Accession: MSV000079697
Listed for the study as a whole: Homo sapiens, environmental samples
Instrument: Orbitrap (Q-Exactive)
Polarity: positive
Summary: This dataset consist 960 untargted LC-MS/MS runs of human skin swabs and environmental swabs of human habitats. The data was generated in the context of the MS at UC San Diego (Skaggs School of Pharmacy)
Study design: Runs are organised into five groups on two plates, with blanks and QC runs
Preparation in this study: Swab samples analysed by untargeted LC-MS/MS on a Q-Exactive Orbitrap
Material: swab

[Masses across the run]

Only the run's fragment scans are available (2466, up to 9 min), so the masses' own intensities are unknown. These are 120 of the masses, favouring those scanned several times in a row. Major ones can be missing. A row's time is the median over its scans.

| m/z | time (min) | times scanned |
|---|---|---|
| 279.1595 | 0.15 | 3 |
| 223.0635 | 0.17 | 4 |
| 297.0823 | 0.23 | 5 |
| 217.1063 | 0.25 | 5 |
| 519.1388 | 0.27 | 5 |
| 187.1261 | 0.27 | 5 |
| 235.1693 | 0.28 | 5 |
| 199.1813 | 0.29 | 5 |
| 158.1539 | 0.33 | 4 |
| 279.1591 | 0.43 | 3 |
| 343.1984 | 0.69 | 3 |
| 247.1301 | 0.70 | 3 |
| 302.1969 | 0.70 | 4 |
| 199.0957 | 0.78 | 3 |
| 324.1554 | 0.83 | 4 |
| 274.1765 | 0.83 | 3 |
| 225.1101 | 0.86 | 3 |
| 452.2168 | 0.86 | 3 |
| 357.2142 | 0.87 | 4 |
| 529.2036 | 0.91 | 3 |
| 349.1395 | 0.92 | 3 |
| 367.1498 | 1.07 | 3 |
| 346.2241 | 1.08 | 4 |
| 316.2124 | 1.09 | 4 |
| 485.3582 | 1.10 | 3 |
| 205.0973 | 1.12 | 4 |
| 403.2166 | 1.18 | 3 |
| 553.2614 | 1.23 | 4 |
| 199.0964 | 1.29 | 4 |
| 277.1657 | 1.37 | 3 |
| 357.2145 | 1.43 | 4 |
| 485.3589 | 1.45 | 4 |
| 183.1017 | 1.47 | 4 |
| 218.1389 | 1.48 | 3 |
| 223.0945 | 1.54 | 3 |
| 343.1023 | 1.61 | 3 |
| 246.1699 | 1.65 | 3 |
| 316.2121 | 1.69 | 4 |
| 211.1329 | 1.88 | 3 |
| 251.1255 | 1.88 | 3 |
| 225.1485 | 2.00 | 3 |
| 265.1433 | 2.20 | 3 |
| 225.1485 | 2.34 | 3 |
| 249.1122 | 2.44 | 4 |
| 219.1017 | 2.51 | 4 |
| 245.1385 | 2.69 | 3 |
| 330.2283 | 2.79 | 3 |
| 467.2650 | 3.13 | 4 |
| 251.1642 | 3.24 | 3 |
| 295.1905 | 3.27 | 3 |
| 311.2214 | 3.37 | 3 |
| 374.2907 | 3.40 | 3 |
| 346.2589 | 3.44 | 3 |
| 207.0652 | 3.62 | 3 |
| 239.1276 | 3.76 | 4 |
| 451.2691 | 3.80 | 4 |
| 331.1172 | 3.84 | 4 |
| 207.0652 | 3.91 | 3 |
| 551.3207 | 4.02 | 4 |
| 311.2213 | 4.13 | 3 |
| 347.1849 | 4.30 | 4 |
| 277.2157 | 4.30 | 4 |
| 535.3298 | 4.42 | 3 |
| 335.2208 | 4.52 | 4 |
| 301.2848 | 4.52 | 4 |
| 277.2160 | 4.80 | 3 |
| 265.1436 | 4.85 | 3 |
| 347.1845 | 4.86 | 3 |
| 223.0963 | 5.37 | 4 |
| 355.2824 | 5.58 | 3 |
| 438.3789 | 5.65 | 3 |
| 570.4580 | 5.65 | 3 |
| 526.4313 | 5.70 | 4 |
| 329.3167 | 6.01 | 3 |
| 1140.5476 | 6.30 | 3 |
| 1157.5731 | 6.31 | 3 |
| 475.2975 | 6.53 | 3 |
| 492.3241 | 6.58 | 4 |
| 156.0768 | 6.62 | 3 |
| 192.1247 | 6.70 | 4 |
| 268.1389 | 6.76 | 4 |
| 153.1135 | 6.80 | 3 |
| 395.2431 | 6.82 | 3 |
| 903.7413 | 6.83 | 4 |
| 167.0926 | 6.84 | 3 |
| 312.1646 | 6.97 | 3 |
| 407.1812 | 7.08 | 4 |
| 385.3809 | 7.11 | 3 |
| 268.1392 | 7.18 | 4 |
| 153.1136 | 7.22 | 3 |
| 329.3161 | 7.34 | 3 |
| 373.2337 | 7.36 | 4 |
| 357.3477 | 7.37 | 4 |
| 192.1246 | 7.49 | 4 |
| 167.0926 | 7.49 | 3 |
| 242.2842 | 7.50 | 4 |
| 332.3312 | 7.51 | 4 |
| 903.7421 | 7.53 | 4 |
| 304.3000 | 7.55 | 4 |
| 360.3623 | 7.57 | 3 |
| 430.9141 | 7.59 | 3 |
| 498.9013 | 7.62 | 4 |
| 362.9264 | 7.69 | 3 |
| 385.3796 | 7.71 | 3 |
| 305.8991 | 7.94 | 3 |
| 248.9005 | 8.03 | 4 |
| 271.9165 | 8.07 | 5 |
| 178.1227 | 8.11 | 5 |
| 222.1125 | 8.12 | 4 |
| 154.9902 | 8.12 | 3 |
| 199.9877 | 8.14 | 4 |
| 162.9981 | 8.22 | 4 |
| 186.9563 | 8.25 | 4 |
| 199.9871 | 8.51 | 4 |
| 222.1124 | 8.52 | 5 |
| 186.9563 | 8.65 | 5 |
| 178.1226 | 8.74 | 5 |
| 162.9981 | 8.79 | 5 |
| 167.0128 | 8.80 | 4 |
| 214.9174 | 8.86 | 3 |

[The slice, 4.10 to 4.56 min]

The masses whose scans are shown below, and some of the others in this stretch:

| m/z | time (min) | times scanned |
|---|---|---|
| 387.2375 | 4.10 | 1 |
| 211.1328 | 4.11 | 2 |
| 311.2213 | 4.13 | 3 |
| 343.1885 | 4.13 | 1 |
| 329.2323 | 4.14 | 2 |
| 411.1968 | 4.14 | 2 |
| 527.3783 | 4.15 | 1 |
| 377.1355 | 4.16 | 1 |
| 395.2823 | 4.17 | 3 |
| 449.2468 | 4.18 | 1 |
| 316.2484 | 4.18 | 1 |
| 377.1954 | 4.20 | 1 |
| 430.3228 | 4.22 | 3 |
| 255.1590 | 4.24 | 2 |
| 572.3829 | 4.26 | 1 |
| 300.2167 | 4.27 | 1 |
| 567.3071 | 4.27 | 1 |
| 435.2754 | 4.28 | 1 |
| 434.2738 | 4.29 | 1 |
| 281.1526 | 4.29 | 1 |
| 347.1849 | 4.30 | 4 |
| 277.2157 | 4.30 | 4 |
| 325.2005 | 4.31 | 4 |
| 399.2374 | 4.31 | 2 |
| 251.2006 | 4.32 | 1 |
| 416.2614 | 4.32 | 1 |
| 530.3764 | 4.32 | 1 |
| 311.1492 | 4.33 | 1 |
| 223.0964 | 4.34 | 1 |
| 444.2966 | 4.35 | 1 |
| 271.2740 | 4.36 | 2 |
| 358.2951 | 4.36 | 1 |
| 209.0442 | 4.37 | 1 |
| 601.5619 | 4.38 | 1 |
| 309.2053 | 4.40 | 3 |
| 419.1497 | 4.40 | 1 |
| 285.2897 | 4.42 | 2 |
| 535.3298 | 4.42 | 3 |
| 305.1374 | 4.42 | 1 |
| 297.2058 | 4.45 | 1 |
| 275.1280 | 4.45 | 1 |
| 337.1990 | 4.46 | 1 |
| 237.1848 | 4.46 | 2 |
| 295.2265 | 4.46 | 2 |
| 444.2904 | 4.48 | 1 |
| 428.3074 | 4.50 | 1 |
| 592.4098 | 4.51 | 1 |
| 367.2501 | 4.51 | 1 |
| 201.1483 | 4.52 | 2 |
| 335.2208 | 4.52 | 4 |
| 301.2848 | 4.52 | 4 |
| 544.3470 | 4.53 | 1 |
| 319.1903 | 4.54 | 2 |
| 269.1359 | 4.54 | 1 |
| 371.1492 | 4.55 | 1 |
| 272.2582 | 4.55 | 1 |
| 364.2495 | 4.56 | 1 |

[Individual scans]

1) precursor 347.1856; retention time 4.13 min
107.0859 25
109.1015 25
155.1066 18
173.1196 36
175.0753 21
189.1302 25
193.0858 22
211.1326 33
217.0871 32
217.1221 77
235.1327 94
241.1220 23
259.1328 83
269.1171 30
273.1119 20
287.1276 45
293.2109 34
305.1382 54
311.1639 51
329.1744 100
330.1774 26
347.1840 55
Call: The ion is C20H27O5+. (p = 1.00)

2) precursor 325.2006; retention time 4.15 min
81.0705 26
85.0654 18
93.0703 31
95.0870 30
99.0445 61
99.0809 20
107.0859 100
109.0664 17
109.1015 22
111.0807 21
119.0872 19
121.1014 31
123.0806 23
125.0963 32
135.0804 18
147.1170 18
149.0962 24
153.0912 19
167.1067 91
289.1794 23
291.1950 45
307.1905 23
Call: Tentatively the lipid FA 18:4;O3 (C18H28O5, [M+H]+). (p = 0.51)

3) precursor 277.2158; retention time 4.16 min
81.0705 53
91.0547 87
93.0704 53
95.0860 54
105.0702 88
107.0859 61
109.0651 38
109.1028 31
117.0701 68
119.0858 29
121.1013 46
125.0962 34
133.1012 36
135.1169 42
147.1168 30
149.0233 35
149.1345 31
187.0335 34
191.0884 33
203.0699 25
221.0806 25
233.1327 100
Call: Low-mass fragments fit 117.0701 C9H9+, 107.0859 C8H11+, 105.0702 C8H9+, 95.0860 C7H11+, 91.0547 C7H7+. Commonly read as 91.0547 (benzyl or tropylium), though other structures fit.

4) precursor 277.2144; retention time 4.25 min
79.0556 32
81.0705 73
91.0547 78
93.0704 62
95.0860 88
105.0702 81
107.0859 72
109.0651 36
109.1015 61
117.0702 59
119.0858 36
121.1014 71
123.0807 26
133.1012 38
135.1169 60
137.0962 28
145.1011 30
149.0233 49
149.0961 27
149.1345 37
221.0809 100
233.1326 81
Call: Low-mass fragments fit 145.1011 C11H13+, 135.1169 C10H15+, 109.1015 C8H13+, 95.0860 C7H11+, 81.0705 C6H9+.

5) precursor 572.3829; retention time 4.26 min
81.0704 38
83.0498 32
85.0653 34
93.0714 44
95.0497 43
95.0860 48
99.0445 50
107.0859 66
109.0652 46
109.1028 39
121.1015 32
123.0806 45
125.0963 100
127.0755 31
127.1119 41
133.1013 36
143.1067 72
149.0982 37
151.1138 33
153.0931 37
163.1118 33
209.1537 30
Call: Low-mass fragments fit 143.1067 C8H15O2+, 109.0652 C7H9O+, 107.0859 C8H11+, 99.0445 C5H7O2+, 95.0860 C7H11+.

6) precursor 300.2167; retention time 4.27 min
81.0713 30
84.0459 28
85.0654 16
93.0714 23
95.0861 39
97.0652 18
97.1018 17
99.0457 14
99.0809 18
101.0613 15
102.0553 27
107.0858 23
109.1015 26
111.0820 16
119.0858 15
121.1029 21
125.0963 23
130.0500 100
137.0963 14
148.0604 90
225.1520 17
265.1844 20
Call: The ion is C16H30NO4+. (p = 0.93)

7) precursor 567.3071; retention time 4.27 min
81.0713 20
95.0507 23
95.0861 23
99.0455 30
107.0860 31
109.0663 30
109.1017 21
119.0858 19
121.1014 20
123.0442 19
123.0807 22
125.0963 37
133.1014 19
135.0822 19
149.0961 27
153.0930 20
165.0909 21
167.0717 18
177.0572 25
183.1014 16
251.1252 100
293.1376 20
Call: Low-mass fragments fit 149.0961 C10H13O+, 123.0442 C7H7O2+, 109.1017 C8H13+, 107.0860 C8H11+, 95.0861 C7H11+.

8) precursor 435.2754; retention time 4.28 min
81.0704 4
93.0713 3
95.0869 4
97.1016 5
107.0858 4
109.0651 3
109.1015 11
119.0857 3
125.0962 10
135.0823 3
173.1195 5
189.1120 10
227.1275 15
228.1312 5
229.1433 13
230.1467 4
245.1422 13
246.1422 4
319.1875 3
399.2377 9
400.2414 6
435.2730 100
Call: Low-mass fragments fit 109.1015 C8H13+, 109.0651 C7H9O+, 107.0858 C8H11+, 97.1016 C7H13+, 81.0704 C6H9+.

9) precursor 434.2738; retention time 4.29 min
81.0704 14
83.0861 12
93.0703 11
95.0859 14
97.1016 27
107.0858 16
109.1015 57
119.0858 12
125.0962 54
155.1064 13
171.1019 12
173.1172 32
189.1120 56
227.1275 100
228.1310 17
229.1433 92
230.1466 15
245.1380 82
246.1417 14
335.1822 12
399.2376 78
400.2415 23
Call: C21H40NO8+; most likely C21H36O8 as [M+NH4]+. No structure assigned. (p = 0.99)

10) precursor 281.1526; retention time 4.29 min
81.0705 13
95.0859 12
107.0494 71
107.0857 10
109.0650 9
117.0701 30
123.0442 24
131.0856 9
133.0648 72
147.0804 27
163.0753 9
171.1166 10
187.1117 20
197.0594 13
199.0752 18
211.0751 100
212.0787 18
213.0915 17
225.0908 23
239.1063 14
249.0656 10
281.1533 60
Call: C19H21O2+; most likely C19H20O2 as [M+H]+. No structure assigned. (p = 0.85).
Candidates for C19H20O2 [M+H]+, with the chance of each:
Oc1ccc2cc1Oc1ccc(cc1)CCCC=CCC2: 46%
none of these: 54%

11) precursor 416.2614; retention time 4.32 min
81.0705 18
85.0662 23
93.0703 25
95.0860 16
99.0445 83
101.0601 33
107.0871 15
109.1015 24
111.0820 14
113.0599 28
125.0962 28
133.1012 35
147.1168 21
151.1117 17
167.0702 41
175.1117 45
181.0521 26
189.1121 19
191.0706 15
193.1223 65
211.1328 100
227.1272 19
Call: Low-mass fragments fit 113.0599 C6H9O2+, 109.1015 C8H13+, 101.0601 C5H9O2+, 99.0445 C5H7O2+, 93.0703 C7H9+.

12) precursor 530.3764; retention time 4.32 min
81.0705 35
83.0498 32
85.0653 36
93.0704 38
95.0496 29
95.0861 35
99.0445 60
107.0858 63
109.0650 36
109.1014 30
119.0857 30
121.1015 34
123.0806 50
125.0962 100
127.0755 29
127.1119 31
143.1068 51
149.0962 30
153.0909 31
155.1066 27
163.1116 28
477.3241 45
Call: Tentative formulas, best first: C32H53NO3P+, score 0.11. Low-mass fragments fit 143.1068 C8H15O2+, 109.0650 C7H9O+, 107.0858 C8H11+, 99.0445 C5H7O2+, 93.0704 C7H9+.

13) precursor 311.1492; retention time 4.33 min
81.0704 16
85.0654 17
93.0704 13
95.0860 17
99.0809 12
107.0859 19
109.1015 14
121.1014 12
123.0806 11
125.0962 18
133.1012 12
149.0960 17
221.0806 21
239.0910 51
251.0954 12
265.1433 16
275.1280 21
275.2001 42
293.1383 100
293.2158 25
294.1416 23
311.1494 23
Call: The ion is C16H23O6+. (p = 0.99)

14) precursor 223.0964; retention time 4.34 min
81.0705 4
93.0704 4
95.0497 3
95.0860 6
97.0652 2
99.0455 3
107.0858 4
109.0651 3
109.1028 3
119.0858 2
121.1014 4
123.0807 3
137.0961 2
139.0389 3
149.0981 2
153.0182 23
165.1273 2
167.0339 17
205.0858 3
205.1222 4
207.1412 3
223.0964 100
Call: C12H15O4+; most likely C12H14O4 as [M+H]+. No structure assigned. (p = 0.72)

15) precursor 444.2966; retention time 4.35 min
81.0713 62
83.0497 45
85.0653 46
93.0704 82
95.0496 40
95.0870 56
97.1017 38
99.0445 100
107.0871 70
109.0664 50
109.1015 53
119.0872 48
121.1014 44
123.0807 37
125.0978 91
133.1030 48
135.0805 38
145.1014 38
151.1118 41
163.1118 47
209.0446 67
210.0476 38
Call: The ion is C23H42NO7+. (p = 1.00)

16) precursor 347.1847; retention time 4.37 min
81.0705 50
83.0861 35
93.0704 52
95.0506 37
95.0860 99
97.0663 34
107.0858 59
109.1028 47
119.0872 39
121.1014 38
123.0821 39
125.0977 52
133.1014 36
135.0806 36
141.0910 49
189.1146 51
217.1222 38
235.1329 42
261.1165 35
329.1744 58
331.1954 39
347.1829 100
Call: The ion is C18H28NaO5+. This ion alone may not settle the call. (p = 0.91)

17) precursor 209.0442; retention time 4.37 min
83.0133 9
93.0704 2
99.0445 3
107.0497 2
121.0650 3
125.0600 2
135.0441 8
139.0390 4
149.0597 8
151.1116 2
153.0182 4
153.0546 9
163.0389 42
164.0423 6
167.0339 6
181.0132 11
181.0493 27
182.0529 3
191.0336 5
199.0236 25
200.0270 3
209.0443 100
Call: The ion is C10H9O5+. (p = 1.00)

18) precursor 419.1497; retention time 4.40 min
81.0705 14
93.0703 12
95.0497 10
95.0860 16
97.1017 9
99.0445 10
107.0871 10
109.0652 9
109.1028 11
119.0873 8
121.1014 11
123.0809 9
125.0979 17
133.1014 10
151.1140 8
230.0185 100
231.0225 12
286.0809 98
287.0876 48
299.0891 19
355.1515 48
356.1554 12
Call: Low-mass fragments fit 99.0445 C5H7O2+, 95.0860 C7H11+, 95.0497 C6H7O+, 93.0703 C7H9+, 81.0705 C6H9+.

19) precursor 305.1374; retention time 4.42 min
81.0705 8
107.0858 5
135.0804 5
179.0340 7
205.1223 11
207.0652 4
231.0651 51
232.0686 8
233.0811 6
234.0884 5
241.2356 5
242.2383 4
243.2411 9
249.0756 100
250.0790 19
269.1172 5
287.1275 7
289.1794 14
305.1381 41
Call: Ion formula probably C15H22NaO5+. This ion alone may not settle the call.

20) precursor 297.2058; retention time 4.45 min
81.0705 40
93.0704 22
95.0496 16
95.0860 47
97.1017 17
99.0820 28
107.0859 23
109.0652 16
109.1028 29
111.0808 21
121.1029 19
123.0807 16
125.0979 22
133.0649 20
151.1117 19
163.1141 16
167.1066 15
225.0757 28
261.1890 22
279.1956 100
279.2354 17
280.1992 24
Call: C17H29O4+; most likely C17H28O4 as [M+H]+. No structure assigned. (p = 0.77)

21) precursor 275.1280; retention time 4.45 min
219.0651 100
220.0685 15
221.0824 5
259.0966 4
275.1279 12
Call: C16H19O4+; most likely C16H18O4 as [M+H]+. No structure assigned. (p = 0.89)

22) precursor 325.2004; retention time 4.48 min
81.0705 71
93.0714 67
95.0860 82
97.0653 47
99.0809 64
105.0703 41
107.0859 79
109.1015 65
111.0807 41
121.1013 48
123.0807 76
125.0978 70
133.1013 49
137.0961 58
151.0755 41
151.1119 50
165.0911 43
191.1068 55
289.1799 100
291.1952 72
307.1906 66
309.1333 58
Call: The ion is C18H29O5+. (p = 1.00)

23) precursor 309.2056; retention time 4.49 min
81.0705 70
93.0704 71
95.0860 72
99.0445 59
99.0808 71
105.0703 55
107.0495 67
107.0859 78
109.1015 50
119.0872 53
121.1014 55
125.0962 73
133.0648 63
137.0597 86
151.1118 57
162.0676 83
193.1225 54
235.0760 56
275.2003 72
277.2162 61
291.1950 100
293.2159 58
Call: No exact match. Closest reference: FA 18:3;O2 ([M+H-H2O]+ 293.2111), shifted by +15.9949 (+O). (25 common, 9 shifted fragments) That gives C18H29O4+. Treat the relationship as a lead only.

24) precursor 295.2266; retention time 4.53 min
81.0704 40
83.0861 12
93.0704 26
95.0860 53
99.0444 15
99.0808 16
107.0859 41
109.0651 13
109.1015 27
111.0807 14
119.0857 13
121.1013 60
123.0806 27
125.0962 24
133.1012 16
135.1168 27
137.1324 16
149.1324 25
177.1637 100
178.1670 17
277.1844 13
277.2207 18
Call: C18H31O3+; most likely C18H30O3 as [M+H]+. No structure assigned. (p = 0.94)

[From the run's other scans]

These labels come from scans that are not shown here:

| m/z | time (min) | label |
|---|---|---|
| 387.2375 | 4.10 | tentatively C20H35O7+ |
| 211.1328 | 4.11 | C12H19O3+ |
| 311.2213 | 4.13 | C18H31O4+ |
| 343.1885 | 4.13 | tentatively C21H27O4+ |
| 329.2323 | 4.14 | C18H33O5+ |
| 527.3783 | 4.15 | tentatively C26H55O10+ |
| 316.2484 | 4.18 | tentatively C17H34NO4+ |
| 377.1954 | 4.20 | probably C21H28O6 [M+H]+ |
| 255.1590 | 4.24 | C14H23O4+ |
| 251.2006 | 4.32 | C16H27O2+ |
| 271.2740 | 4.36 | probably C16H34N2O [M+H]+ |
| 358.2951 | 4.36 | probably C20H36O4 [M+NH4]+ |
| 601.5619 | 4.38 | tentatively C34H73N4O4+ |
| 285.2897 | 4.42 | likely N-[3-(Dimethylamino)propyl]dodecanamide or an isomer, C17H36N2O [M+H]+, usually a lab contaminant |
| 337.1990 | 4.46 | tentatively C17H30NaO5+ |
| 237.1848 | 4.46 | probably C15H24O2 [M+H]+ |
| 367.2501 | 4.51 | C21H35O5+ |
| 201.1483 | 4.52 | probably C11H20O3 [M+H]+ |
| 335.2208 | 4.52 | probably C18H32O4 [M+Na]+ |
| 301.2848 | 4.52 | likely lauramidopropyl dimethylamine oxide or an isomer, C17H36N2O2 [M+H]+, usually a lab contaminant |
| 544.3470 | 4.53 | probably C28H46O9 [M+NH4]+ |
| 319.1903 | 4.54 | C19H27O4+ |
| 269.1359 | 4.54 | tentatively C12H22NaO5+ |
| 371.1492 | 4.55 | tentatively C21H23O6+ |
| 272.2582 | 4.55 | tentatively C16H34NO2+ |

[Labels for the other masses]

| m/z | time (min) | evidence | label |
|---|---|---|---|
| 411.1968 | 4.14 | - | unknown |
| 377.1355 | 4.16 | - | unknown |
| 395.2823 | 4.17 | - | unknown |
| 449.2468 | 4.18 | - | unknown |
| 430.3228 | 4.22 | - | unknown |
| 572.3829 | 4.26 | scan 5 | unknown |
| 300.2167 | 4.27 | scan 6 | C16H30NO4+ |
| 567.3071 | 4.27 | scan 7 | unknown |
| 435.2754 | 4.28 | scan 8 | unknown |
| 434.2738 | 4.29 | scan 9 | probably C21H36O8 [M+NH4]+ |
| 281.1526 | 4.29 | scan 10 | probably C19H20O2 [M+H]+ |
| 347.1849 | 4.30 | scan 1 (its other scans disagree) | C20H27O5+ |
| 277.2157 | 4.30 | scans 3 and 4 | unknown |
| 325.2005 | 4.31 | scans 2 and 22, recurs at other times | tentatively FA 18:4;O3, C18H28O5 [M+H]+ (perhaps background, or a peak's tail) |
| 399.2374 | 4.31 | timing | probably [M+H-H2O]+ of the molecule that gives 434.2738 (C21H36O8) |
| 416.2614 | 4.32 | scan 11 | unknown |
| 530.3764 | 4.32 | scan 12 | unknown |
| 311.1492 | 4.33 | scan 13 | C16H23O6+ |
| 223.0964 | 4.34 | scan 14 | probably C12H14O4 [M+H]+ |
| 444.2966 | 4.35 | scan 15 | C23H42NO7+ |
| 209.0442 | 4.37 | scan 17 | C10H9O5+ |
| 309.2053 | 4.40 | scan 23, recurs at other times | C18H29O4+ (perhaps background, or a peak's tail) |
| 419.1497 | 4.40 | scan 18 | unknown |
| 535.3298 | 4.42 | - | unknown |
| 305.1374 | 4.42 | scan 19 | tentatively C15H22NaO5+ |
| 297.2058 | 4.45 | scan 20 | probably C17H28O4 [M+H]+ |
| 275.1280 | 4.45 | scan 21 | probably C16H18O4 [M+H]+ |
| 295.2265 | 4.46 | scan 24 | probably C18H30O3 [M+H]+ |
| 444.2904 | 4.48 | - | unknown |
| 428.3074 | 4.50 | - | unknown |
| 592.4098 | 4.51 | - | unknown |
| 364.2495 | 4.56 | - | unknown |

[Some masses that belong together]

- At 4.29 min, 2 masses probably come from one molecule, C21H36O8: 434.2738 [M+NH4]+ and 399.2374 [M+H-H2O]+.